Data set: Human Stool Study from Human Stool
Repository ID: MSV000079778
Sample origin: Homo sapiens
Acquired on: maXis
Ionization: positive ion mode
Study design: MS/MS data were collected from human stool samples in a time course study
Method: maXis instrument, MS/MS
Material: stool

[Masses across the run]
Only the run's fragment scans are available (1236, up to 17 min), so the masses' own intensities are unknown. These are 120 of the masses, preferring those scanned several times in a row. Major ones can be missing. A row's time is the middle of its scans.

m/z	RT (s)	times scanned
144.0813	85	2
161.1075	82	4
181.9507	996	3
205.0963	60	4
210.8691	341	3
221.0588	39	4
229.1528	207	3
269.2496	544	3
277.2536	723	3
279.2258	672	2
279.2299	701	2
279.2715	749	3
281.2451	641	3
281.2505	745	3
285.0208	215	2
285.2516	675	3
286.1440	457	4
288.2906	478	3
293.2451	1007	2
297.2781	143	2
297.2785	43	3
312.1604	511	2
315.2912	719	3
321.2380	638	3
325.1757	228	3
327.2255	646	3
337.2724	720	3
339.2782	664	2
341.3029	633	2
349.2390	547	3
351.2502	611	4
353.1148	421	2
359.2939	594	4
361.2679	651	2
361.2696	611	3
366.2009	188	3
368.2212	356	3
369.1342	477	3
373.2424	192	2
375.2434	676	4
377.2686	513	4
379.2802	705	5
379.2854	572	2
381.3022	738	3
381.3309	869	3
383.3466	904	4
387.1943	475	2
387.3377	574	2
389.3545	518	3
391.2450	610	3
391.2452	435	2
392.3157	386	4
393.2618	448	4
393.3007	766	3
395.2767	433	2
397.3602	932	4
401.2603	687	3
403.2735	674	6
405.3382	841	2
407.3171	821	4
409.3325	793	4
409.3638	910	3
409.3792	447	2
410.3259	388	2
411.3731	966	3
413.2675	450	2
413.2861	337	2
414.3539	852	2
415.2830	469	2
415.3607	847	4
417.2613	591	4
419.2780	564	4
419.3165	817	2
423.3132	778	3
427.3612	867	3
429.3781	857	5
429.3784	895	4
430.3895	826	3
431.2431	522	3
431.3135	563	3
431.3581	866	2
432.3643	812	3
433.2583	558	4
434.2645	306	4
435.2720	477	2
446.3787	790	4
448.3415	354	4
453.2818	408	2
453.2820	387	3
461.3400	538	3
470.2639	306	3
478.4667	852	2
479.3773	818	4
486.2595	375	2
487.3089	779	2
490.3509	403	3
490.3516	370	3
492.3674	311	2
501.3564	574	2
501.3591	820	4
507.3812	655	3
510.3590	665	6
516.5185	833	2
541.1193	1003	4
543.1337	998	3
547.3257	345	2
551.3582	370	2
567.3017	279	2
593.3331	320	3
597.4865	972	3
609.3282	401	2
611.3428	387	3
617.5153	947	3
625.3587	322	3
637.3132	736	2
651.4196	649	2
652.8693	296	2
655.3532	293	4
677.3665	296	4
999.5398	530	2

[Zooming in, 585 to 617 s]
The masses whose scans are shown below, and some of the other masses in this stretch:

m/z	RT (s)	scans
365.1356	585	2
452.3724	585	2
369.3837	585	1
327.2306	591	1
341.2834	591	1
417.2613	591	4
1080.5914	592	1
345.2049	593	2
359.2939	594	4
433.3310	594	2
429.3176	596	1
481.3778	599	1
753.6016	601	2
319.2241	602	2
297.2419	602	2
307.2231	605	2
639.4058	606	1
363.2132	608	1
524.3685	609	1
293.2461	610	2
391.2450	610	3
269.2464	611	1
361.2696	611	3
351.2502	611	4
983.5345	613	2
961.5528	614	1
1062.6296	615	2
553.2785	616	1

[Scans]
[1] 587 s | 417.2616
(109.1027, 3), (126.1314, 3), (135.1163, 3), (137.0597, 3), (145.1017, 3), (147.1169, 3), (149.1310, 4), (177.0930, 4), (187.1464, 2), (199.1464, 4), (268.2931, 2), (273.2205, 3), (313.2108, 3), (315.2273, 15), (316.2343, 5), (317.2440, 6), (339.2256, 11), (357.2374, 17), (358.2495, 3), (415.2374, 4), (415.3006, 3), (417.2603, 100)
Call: Ion formula probably C23H38NaO5+.
Peaks: m/z 417.2603 precursor | m/z 357.2374 C21H34NaO3+ | m/z 317.2440 C19H34NaO2+ | m/z 315.2273 C19H32NaO2+ | m/z 177.0930 C11H13O2+ | m/z 147.1169 C11H15+ | m/z 145.1017 C11H13+ | m/z 109.1027 C8H13+

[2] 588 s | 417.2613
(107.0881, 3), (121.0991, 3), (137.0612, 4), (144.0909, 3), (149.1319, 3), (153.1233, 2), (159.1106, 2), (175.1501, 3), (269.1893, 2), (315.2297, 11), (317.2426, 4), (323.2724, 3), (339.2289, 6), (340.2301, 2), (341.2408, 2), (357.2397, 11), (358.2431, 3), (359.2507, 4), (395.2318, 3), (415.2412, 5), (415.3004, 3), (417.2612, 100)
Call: Ion formula probably C23H38NaO5+.
Peaks: m/z 417.2612 precursor | m/z 357.2397 C21H34NaO3+ | m/z 339.2289 C21H32NaO2+ | m/z 317.2426 C19H34NaO2+ | m/z 269.1893 C17H26NaO+ | m/z 175.1501 C13H19+ | m/z 137.0612 C8H9O2+

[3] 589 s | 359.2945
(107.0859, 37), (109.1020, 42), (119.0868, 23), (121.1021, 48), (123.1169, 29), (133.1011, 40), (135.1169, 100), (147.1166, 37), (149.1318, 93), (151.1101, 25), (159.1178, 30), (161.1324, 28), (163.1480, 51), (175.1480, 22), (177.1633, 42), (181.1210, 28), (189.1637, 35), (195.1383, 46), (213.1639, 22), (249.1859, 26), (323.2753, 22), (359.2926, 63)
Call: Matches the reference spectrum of Lithocholic acid. Formula C24H40O3, ion [M+H-H2O]+, structure CC(CCC(=O)O)C1CCC2C3CCC4CC(O)CCC4(C)C3CCC12C.
Peaks: m/z 359.2926 precursor | m/z 323.2753 C24H35+ | m/z 249.1859 C16H25O2+ | m/z 213.1639 C16H21+ | m/z 195.1383 C12H19O2+ | m/z 189.1637 C14H21+ | m/z 181.1210 C11H17O2+ | m/z 177.1633 C13H21+ | m/z 175.1480 C13H19+ | m/z 163.1480 C12H19+ | m/z 161.1324 C12H17+ | m/z 159.1178 C12H15+ | m/z 149.1318 C11H17+ | m/z 147.1166 C11H15+ | m/z 135.1169 C10H15+ | m/z 133.1011 C10H13+ | m/z 123.1169 C9H15+ | m/z 121.1021 C9H13+ | m/z 119.0868 C9H11+ | m/z 109.1020 C8H13+ | m/z 107.0859 C8H11+

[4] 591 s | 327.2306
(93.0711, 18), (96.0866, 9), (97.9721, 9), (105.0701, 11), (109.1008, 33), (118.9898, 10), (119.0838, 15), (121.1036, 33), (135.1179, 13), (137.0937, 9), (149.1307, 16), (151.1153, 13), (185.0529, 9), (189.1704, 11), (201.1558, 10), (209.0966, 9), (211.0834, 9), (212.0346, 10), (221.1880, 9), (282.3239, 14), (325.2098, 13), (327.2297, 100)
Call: Ion formula probably C22H31O2+. This spectrum alone may not be enough to confirm it.

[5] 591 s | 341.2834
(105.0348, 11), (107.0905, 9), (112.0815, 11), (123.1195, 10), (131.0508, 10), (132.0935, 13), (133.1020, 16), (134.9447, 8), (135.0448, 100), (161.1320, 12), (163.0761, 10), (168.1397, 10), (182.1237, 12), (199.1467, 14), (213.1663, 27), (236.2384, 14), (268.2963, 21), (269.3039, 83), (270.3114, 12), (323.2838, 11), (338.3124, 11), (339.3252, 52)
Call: Ion formula probably C24H37O+. This scan alone may not settle the call. Some main peaks are unassigned, so the spectrum may be mixed.

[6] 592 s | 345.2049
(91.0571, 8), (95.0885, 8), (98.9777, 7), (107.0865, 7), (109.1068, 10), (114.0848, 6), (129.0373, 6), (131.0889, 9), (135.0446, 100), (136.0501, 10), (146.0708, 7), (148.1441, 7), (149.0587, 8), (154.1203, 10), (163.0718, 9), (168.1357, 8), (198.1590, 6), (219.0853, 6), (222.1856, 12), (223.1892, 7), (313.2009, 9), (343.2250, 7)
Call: Small ions: 148.1441 C6H18N3O+, 107.0865 C8H11+. No confident formula. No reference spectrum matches.

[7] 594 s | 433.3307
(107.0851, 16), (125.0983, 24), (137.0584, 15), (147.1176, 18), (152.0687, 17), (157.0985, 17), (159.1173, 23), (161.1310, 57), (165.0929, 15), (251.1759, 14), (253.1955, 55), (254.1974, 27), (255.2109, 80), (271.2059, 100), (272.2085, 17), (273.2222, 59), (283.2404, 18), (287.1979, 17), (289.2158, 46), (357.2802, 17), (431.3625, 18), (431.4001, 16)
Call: C27H45O4+; most likely C27H44O4 as [M+H]+. No structure assigned.
Peaks: m/z 357.2802 C24H37O2+ | m/z 289.2158 C19H29O2+ | m/z 283.2404 C21H31+ | m/z 273.2222 C19H29O+ | m/z 271.2059 C19H27O+ | m/z 255.2109 C19H27+ | m/z 165.0929 C10H13O2+ | m/z 159.1173 C12H15+ | m/z 147.1176 C11H15+ | m/z 137.0584 C8H9O2+ | m/z 125.0983 C8H13O+ | m/z 107.0851 C8H11+

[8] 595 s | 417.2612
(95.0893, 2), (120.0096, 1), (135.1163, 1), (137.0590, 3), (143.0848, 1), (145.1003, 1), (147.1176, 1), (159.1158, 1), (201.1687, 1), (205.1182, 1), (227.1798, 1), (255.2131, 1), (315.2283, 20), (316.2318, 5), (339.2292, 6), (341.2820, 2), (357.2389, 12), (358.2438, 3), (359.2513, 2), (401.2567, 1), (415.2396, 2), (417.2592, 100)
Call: C23H38NaO5+; most likely C23H38O5 as [M+Na]+. No structure assigned.
Peaks: m/z 417.2592 precursor | m/z 357.2389 C21H34NaO3+ | m/z 315.2283 C19H32NaO2+ | m/z 255.2131 C19H27+ | m/z 205.1182 C11H18NaO2+ | m/z 147.1176 C11H15+

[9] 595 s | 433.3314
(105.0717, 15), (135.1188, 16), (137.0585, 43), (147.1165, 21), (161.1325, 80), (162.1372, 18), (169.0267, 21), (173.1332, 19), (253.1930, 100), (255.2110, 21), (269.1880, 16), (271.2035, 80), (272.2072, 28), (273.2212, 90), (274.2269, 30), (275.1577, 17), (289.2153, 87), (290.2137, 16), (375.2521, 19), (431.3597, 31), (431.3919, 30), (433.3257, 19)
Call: Ion formula probably C27H45O4+.
Structure candidates for C27H44O4 [M+H]+, most likely first: Gitogenin, CC1CCC2(OC1)OC1CC3C4CCC5CC(O)C(O)CC5(C)C4CCC3(C)C1C2C 0.25 | Rockogenin, CC1CCC2(OC1)OC1CC3C4CCC5CC(O)CCC5(C)C4CC(O)C3(C)C1C2C 0.05 | CC1COC(C2(O)OC3CC4C5CCC6CC(O)CCC6(C)C5CCC4(C)C3C2C)C1 0.04 | CC1CCC2(OC1)OC1CC3C4CC(O)C5CCC(O)CC5(C)C4CCC3(C)C1C2C 0.04 | Digalogenin, CC1CCC2(OC1)OC1C(O)C3C4CCC5CC(O)CCC5(C)C4CCC3(C)C1C2C 0.03 | something else 0.59
Peaks: m/z 375.2521 C23H35O4+ | m/z 289.2153 C19H29O2+ | m/z 273.2212 C19H29O+ | m/z 271.2035 C19H27O+ | m/z 255.2110 C19H27+ | m/z 173.1332 C13H17+ | m/z 161.1325 C12H17+ | m/z 147.1165 C11H15+ | m/z 137.0585 C8H9O2+ | m/z 135.1188 C10H15+ | m/z 105.0717 C8H9+

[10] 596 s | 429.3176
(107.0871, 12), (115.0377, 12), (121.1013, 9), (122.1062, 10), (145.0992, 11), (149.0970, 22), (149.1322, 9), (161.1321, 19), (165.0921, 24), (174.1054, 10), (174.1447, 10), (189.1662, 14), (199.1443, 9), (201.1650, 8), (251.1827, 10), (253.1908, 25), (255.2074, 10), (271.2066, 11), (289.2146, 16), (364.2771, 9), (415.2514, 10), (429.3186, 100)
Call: Small ions: 107.0871 C8H11+. No confident formula. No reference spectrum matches.

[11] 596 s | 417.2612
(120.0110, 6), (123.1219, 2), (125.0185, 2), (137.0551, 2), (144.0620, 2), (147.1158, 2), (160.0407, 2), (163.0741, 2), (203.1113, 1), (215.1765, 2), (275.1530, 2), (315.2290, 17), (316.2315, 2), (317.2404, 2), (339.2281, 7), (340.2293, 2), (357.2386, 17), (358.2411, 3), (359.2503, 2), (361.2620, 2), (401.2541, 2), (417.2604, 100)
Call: Ion formula probably C23H38NaO5+.
Peaks: m/z 417.2604 precursor | m/z 357.2386 C21H34NaO3+ | m/z 339.2281 C21H32NaO2+ | m/z 315.2290 C19H32NaO2+

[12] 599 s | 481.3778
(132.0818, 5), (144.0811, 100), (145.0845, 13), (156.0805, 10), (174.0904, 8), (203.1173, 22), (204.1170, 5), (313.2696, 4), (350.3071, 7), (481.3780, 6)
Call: C31H49N2O2+; most likely C31H48N2O2 as [M+H]+. No structure assigned.
Peaks: m/z 481.3780 precursor | m/z 350.3071 C22H40NO2+ | m/z 203.1173 C12H15N2O+ | m/z 174.0904 C11H12NO+ | m/z 156.0805 C11H10N+ | m/z 144.0811 C10H10N+ | m/z 132.0818 C9H10N+

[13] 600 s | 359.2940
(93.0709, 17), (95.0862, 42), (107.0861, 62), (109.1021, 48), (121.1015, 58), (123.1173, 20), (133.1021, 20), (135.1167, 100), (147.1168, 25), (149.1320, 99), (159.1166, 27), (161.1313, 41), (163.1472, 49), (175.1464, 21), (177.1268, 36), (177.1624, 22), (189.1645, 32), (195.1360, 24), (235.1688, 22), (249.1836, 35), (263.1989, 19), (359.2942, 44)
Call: Ion formula C24H39O2+; adduct and structure open. Likely class: Steroids and steroid derivatives.
Peaks: m/z 359.2942 precursor | m/z 263.1989 C17H27O2+ | m/z 249.1836 C16H25O2+ | m/z 235.1688 C15H23O2+ | m/z 189.1645 C14H21+ | m/z 177.1624 C13H21+ | m/z 177.1268 C12H17O+ | m/z 163.1472 C12H19+ | m/z 161.1313 C12H17+ | m/z 159.1166 C12H15+ | m/z 149.1320 C11H17+ | m/z 147.1168 C11H15+ | m/z 135.1167 C10H15+ | m/z 133.1021 C10H13+ | m/z 123.1173 C9H15+ | m/z 121.1015 C9H13+ | m/z 109.1021 C8H13+ | m/z 107.0861 C8H11+ | m/z 95.0862 C7H11+ | m/z 93.0709 C7H9+

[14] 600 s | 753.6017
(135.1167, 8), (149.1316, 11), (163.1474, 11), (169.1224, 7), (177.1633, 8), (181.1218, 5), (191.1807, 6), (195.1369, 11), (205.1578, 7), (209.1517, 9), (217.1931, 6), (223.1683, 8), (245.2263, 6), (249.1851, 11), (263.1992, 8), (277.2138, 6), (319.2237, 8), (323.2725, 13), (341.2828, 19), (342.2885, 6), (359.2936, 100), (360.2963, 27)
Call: Ion formula C48H81O6+; adduct and structure open.
Peaks: m/z 359.2936 C24H39O2+ | m/z 341.2828 C24H37O+ | m/z 323.2725 C24H35+ | m/z 263.1992 C17H27O2+ | m/z 249.1851 C16H25O2+ | m/z 245.2263 C18H29+ | m/z 223.1683 C14H23O2+ | m/z 205.1578 C14H21O+ | m/z 195.1369 C12H19O2+ | m/z 191.1807 C14H23+ | m/z 181.1218 C11H17O2+ | m/z 177.1633 C13H21+ | m/z 169.1224 C10H17O2+ | m/z 163.1474 C12H19+ | m/z 149.1316 C11H17+ | m/z 135.1167 C10H15+

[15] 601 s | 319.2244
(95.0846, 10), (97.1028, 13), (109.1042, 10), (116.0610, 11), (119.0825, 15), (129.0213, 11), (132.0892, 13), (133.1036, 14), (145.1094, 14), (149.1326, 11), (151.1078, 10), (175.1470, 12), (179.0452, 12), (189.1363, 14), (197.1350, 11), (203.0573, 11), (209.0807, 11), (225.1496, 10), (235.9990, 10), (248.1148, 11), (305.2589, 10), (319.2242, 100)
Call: Ion formula C18H32NaO3+; adduct and structure open. This ion alone may not settle the call.

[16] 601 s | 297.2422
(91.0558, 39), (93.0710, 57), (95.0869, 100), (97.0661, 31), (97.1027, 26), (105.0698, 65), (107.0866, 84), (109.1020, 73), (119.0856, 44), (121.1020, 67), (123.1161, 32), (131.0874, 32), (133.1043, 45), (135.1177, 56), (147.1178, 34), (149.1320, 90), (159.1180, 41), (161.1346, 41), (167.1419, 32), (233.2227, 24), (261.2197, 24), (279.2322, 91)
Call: Ion formula C18H33O3+; adduct and structure open.
Peaks: m/z 279.2322 C18H31O2+ | m/z 261.2197 C18H29O+ | m/z 167.1419 C11H19O+ | m/z 161.1346 C12H17+ | m/z 159.1180 C12H15+ | m/z 149.1320 C11H17+ | m/z 147.1178 C11H15+ | m/z 135.1177 C10H15+ | m/z 131.0874 C10H11+ | m/z 123.1161 C9H15+ | m/z 121.1020 C9H13+ | m/z 119.0856 C9H11+ | m/z 109.1020 C8H13+ | m/z 107.0866 C8H11+ | m/z 105.0698 C8H9+ | m/z 97.1027 C7H13+ | m/z 97.0661 C6H9O+ | m/z 95.0869 C7H11+ | m/z 93.0710 C7H9+ | m/z 91.0558 C7H7+

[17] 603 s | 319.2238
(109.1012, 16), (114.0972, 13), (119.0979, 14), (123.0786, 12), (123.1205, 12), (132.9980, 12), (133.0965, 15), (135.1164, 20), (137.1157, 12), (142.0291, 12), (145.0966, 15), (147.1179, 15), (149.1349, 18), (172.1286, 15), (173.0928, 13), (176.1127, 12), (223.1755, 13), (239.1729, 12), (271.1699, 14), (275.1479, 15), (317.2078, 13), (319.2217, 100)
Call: Ion formula C18H32NaO3+; adduct and structure open. This ion alone may not settle the call.

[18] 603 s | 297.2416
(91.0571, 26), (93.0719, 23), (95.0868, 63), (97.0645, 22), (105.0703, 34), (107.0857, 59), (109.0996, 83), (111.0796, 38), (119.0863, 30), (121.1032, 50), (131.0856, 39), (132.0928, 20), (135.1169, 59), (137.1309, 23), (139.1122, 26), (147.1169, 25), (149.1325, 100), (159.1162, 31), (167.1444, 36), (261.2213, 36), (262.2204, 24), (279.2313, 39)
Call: Ion formula C18H33O3+; adduct and structure open.
Peaks: m/z 279.2313 C18H31O2+ | m/z 261.2213 C18H29O+ | m/z 167.1444 C11H19O+ | m/z 159.1162 C12H15+ | m/z 149.1325 C11H17+ | m/z 147.1169 C11H15+ | m/z 139.1122 C9H15O+ | m/z 135.1169 C10H15+ | m/z 131.0856 C10H11+ | m/z 121.1032 C9H13+ | m/z 119.0863 C9H11+ | m/z 111.0796 C7H11O+ | m/z 107.0857 C8H11+ | m/z 105.0703 C8H9+ | m/z 97.0645 C6H9O+ | m/z 95.0868 C7H11+ | m/z 93.0719 C7H9+

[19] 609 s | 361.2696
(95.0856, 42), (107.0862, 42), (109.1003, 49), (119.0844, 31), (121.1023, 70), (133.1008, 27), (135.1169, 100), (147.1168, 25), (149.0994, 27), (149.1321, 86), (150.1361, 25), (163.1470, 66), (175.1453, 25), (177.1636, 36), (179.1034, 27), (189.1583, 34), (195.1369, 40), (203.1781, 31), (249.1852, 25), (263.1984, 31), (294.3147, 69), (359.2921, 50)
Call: Small ions: 121.1023 C9H13+. Ranked ion formulas (unconfirmed): C18H37N2O5+, score 0.30. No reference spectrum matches.

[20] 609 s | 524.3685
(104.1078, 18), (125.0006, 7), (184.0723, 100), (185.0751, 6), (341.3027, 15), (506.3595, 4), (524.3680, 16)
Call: Ion formula C26H55NO7P+; adduct and structure open.
Peaks: m/z 524.3680 precursor | m/z 506.3595 C26H53NO6P+ | m/z 341.3027 C21H41O3+ | m/z 184.0723 C5H15NO4P+ | m/z 125.0006 C2H6O4P+ | m/z 104.1078 C5H14NO+

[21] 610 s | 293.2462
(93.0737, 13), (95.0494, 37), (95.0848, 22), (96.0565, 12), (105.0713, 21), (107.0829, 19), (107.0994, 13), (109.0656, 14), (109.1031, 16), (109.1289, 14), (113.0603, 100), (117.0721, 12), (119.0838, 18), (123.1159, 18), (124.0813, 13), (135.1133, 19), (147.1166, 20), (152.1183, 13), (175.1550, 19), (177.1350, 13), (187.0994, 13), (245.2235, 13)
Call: Small ions: 109.1031 C8H13+. Ranked ion formulas (unconfirmed): C19H33O2+, score 0.28. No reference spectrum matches.

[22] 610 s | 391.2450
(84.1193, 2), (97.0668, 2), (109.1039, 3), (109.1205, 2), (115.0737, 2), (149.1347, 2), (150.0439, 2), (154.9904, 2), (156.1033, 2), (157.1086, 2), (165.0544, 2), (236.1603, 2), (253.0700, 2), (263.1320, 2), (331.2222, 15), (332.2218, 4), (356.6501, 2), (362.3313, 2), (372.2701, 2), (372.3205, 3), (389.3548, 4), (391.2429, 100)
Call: Neutral losses: C2H4O2 to 331.2222. Small ions: 149.1347 C11H17+, 97.0668 C6H9O+. No confident formula. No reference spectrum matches.

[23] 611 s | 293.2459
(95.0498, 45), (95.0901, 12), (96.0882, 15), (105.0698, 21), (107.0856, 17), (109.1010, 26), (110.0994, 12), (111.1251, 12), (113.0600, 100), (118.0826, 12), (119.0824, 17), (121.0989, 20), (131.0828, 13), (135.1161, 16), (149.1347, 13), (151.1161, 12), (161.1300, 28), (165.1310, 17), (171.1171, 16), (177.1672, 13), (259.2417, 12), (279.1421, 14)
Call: Ranked ion formulas (unconfirmed): C19H33O2+, score 0.20. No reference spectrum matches.

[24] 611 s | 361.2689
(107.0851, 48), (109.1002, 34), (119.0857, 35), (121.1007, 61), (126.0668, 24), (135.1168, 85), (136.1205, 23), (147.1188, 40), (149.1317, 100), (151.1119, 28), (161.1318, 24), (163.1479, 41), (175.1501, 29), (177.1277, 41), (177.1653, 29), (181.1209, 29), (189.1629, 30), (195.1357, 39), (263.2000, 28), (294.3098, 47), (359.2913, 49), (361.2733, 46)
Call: Ranked ion formulas (unconfirmed): C18H37N2O5+, score 0.17. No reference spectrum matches.

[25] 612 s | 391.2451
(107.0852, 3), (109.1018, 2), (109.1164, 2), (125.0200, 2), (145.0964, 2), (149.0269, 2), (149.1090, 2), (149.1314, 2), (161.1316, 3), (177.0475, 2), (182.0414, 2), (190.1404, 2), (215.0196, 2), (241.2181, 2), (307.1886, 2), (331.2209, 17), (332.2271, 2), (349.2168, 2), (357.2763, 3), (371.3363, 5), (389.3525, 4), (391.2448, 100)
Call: Neutral losses: C2H4O2 to 331.2209. Ranked ion formulas (unconfirmed): C18H35N2O7+, score 0.37. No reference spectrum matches.

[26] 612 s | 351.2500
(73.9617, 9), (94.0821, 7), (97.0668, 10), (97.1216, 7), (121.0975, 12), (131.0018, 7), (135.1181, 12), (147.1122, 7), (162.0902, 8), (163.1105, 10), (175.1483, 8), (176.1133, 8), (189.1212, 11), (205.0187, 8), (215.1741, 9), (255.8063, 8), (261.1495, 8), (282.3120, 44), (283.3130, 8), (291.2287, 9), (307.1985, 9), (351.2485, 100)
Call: Neutral losses: C2H4O2 to 291.2287. Small ions: 135.1181 C10H15+, 97.0668 C6H9O+. No confident formula. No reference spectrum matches.

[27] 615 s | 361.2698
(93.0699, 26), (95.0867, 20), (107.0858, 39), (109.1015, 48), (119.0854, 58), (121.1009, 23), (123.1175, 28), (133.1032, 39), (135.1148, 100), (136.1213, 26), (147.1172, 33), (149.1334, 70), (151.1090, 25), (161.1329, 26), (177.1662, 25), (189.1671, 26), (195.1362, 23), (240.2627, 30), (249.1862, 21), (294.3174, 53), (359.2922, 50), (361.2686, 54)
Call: Small ions: 95.0867 C7H11+. Ranked ion formulas (unconfirmed): C18H37N2O5+, score 0.12. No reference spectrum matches.

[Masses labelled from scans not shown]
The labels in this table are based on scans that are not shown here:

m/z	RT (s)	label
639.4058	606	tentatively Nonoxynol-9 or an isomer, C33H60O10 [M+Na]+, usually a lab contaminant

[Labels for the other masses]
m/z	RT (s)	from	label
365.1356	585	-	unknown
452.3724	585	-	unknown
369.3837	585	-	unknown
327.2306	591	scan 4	tentatively C22H31O2+
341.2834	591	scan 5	tentatively C24H37O+ (the spectrum may be mixed)
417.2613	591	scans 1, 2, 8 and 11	probably C23H38O5 [M+Na]+
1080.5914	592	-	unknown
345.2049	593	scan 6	unknown
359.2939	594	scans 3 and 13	putatively Lithocholic acid, C24H40O3 [M+H-H2O]+
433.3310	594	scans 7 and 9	probably C27H44O4 [M+H]+
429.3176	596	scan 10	unknown
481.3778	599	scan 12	probably C31H48N2O2 [M+H]+
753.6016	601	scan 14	C48H81O6+
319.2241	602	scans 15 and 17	probably C18H32NaO3+
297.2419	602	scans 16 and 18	C18H33O3+
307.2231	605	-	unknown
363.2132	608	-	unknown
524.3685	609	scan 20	C26H55NO7P+
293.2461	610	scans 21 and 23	unknown
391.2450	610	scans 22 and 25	unknown
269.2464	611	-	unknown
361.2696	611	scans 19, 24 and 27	unknown
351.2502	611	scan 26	unknown
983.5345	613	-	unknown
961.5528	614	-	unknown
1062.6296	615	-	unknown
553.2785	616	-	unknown